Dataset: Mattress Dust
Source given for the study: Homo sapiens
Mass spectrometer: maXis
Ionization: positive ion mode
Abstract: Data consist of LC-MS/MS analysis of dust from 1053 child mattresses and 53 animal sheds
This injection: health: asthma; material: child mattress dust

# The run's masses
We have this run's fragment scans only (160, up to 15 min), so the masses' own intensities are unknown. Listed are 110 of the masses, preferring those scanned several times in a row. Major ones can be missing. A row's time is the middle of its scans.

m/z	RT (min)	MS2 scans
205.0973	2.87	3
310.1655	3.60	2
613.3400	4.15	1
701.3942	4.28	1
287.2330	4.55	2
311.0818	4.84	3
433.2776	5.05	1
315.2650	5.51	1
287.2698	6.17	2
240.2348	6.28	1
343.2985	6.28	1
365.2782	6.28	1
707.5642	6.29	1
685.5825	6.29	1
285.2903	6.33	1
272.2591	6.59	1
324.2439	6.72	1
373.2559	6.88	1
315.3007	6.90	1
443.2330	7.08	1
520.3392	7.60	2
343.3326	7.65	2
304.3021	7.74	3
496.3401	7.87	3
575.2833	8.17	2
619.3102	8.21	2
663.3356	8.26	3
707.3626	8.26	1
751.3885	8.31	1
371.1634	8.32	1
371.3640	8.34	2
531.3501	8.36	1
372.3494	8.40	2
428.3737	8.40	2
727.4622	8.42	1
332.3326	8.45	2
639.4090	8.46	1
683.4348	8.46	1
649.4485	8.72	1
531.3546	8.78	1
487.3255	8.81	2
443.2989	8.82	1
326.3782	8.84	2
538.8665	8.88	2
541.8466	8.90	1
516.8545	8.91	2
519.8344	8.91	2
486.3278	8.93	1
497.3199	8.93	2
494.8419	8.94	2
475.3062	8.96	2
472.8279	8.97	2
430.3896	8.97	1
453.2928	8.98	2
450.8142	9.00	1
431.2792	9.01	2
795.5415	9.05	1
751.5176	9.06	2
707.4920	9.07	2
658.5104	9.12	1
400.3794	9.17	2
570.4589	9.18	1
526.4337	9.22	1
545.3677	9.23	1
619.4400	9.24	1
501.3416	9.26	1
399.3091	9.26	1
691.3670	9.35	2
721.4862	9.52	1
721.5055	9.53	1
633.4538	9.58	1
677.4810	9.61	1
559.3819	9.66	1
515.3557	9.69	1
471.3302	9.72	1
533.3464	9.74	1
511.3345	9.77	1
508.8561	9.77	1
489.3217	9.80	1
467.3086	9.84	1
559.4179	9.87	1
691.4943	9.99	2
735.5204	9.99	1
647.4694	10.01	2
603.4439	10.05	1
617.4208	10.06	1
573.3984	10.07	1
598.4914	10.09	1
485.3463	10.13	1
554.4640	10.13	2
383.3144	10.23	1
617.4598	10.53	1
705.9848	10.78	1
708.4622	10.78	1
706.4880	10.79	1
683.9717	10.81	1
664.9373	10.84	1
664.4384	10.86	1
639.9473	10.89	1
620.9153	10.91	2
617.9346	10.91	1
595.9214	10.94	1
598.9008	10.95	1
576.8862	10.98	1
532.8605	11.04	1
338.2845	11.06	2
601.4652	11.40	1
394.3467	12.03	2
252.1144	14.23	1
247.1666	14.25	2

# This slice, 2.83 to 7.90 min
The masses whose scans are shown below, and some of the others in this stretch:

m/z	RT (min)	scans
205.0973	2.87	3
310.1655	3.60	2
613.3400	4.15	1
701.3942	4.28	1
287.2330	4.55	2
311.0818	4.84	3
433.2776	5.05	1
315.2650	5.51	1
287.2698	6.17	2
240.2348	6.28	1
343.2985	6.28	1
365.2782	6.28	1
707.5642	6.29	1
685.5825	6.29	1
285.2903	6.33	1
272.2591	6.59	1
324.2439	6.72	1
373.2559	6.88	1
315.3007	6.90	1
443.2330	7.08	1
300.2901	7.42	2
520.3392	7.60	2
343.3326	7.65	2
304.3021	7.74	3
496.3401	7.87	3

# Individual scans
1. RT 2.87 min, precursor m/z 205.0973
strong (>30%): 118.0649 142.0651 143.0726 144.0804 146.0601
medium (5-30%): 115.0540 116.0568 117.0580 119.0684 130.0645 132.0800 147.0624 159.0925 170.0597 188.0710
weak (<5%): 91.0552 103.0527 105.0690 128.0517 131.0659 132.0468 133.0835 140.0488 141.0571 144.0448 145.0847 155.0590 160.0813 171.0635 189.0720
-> Peaks explained: 146.0601 C9H8NO+, 118.0649 C8H8N+. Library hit: Tryptophan; C11H12N2O2; [M+H]+; NC(Cc1c[nH]c2ccccc12)C(=O)O.

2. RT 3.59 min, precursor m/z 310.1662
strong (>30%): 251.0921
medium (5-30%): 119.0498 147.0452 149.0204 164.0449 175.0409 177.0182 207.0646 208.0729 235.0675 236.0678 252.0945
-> Fragments: 251.0921 C13H15O5+, 207.0646 C11H11O4+, 147.0452 C9H7O2+, 119.0498 C8H7O+. [M]+ of Sinapine (C16H24NO5); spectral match. COc1cc(C=CC(=O)OCC[N+](C)(C)C)cc(OC)c1O

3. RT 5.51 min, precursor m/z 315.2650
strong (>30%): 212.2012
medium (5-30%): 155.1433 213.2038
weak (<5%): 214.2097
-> Peaks explained: 212.2012 C13H26NO+, 155.1433 C10H19O+. Tentatively 2-[3-(decanoylamino)propyl-dimethylazaniumyl]acetate, CCCCCCCCCC(=O)NCCC[N+](C)(C)CC(=O)[O-] (C17H34N2O3, [M+H]+). Estimated probability 0.54.
Ranked candidates for C17H34N2O3 [M+H]+:
2-[3-(decanoylamino)propyl-dimethylazaniumyl]acetate, CCCCCCCCCC(=O)NCCC[N+](C)(C)CC(=O)[O-]: 0.54
something else: 0.46

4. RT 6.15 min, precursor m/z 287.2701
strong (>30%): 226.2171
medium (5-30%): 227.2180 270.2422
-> Fragments: 270.2422 C16H32NO2+, 226.2171 C14H28NO+. C16H35N2O2+; most likely C16H34N2O2 as [M+H]+. No structure assigned. Estimated probability 0.99.
Ranked candidates for C16H34N2O2 [M+H]+:
N-[2-(2-hydroxyethylamino)ethyl]dodecanamide, CCCCCCCCCCCC(=O)NCCNCCO: 0.47
N-(2-aminoethyl)-N-(2-hydroxyethyl)dodecanamide, CCCCCCCCCCCC(=O)N(CCN)CCO: 0.05
something else: 0.48

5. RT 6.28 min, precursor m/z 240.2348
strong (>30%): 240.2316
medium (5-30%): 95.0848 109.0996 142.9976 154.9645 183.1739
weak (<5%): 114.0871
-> Ion formula probably C15H30NO+. A better scan would help confirm this. Estimated probability 0.83.

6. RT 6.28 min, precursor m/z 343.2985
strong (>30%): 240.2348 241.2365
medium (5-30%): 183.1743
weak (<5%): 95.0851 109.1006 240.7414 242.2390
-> Fragment formulas: 240.2348 C15H30NO+, 183.1743 C12H23O+. Ion formula C19H39N2O3+; adduct and structure open. Estimated probability 1.00. Likely class: Carboxylic acids and derivatives.

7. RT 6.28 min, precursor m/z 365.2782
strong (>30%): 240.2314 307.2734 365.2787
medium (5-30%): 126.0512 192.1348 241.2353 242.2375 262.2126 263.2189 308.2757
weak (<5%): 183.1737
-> Assigned ions: 262.2126 C15H29NNaO+, 240.2314 C15H30NO+, 126.0512 C4H9NNaO2+. [M+Na]+ of C19H38N2O3: Lauramidopropyl betaine, CCCCCCCCCCCC(=O)NCCC[N+](C)(C)CC(=O)[O-], or an isomer much like it. Estimated probability 0.97.

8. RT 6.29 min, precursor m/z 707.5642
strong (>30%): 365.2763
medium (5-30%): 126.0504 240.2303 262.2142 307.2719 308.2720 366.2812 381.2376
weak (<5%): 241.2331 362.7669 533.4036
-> Comes out with scan 7, and the two masses fit one molecule, C19H38N2O3, as [M+Na]+ there and [2M+Na]+ here. The ion is then C38H76N4NaO6+.

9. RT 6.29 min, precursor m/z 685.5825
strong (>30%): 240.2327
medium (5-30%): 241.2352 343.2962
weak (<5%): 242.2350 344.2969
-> Elutes with scan 7, and the two masses fit one molecule, C19H38N2O3, as [M+Na]+ there and [2M+H]+ here. So this ion is probably C38H77N4O6+.

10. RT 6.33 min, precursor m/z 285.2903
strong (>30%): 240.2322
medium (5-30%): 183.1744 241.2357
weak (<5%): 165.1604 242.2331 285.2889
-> Mass differences fit C2H7N to 240.2322. [M+H]+ of C17H36N2O; probably N-[3-(Dimethylamino)propyl]dodecanamide, CCCCCCCCCCCC(=O)NCCCN(C)C or a near isomer. Estimated probability 0.90.

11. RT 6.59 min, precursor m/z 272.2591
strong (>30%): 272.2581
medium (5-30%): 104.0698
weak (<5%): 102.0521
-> Ion formula C16H34NO2+; adduct and structure open. Estimated probability 1.00.

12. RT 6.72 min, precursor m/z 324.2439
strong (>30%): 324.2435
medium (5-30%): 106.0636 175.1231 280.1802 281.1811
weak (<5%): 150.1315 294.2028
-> Fragments: 280.1802 C18H22N3+, 175.1231 C11H15N2+, 106.0636 C7H8N+. Tentatively 4-[4-(diethylamino)benzenecarboximidoyl]-N,N-diethylaniline, CCN(CC)c1ccc(C(=N)c2ccc(N(CC)CC)cc2)cc1 (C21H29N3, [M+H]+). Estimated probability 0.70. Likely class: Benzene and substituted derivatives.
Ranked candidates for C21H29N3 [M+H]+:
4-[4-(diethylamino)benzenecarboximidoyl]-N,N-diethylaniline, CCN(CC)c1ccc(C(=N)c2ccc(N(CC)CC)cc2)cc1: 0.70
4-[[4-(diethylamino)phenyl]iminomethyl]-N,N-diethylaniline, CCN(CC)c1ccc(C=Nc2ccc(N(CC)CC)cc2)cc1: 0.03
something else: 0.27

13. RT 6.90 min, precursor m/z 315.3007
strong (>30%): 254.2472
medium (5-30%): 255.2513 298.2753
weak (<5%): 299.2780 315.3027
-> Fragment formulas: 298.2753 C18H36NO2+, 254.2472 C16H32NO+. C18H39N2O2+; most likely C18H38N2O2 as [M+H]+. No structure assigned. Estimated probability 0.99.

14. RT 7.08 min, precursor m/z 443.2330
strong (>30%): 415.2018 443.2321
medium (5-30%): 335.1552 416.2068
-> Mass differences fit C2H4 to 415.2018. Ion formula probably C28H31N2O3+. Estimated probability 0.64.

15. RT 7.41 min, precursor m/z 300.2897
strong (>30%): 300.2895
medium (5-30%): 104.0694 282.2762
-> Peaks explained: 282.2762 C18H36NO+, 104.0694 C4H10NO2+. Ion formula C18H38NO2+; adduct and structure open. Estimated probability 1.00.

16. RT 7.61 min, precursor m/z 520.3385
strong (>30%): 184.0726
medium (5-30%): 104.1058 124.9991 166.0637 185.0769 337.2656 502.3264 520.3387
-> Fragments: 184.0726 C5H15NO4P+, 124.9991 C2H6O4P+, 104.1058 C5H14NO+. Fragments are those of a lysophosphatidylcholine. Mass fits LPC 18:2, C26H50NO7P, as [M+H]+. Double-bond position and branching are not determined.

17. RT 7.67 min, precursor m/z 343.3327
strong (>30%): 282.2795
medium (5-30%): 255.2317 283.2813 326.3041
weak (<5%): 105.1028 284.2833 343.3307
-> Mass differences fit NH3 to 326.3041. Fragment formulas: 326.3041 C20H40NO2+, 282.2795 C18H36NO+. C20H43N2O2+; most likely C20H42N2O2 as [M+H]+. No structure assigned. Estimated probability 0.99.

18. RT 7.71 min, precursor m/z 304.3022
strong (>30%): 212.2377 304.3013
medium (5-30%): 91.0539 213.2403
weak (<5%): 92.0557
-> Peaks explained: 212.2377 C14H30N+, 91.0539 C7H7+. [M]+ of C21H38N: Benzododecinium, CCCCCCCCCCCC[N+](C)(C)Cc1ccccc1, or an isomer much like it. Estimated probability 0.97.

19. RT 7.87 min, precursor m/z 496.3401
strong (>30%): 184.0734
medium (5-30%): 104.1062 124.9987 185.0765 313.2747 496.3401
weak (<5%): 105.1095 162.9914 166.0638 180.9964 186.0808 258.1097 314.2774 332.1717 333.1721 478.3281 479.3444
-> Assigned product ions: 184.0734 C5H15NO4P+, 104.1062 C5H14NO+. Fragments are those of a lysophosphatidylcholine. Mass fits LPC 16:0, C24H50NO7P, as [M+H]+.

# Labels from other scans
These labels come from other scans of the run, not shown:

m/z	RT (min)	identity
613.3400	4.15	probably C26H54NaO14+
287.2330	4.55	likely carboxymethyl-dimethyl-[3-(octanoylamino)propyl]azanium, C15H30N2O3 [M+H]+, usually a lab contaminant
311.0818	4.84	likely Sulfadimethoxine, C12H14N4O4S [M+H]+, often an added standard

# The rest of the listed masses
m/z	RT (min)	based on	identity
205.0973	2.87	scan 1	putatively Tryptophan, C11H12N2O2 [M+H]+
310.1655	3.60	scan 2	putatively Sinapine, C16H24NO5 [M]+
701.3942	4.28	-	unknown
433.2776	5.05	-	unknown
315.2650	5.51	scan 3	tentatively 2-[3-(decanoylamino)propyl-dimethylazaniumyl]acetate, C17H34N2O3 [M+H]+, usually a lab contaminant
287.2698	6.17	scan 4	probably C16H34N2O2 [M+H]+
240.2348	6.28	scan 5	tentatively C15H30NO+
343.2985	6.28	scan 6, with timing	probably [M+H]+ of the molecule that gives 365.2782 (Lauramidopropyl betaine or an isomer), usually a lab contaminant
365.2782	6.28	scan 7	Lauramidopropyl betaine or an isomer, C19H38N2O3 [M+Na]+, usually a lab contaminant
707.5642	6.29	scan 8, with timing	probably [2M+Na]+ of the molecule that gives 365.2782 (Lauramidopropyl betaine or an isomer), usually a lab contaminant
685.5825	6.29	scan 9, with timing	probably [2M+H]+ of the molecule that gives 365.2782 (Lauramidopropyl betaine or an isomer), usually a lab contaminant
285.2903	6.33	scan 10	likely N-[3-(Dimethylamino)propyl]dodecanamide or an isomer, C17H36N2O [M+H]+, usually a lab contaminant
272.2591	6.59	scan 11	C16H34NO2+
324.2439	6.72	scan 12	tentatively 4-[4-(diethylamino)benzenecarboximidoyl]-N,N-diethylaniline, C21H29N3 [M+H]+, usually a lab contaminant
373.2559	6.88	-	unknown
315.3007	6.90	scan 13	probably C18H38N2O2 [M+H]+
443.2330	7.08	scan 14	tentatively C28H31N2O3+
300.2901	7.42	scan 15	C18H38NO2+
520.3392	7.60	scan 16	LPC 18:2, C26H50NO7P [M+H]+
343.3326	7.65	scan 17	probably C20H42N2O2 [M+H]+
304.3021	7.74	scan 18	Benzododecinium or an isomer, C21H38N [M]+, usually a lab contaminant
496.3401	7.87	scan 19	LPC 16:0, C24H50NO7P [M+H]+

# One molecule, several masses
- At 6.28 min, 4 masses probably come from one molecule, Lauramidopropyl betaine or an isomer (C19H38N2O3), usually a lab contaminant: 365.2782 [M+Na]+, 343.2985 [M+H]+, 685.5825 [2M+H]+ and 707.5642 [2M+Na]+.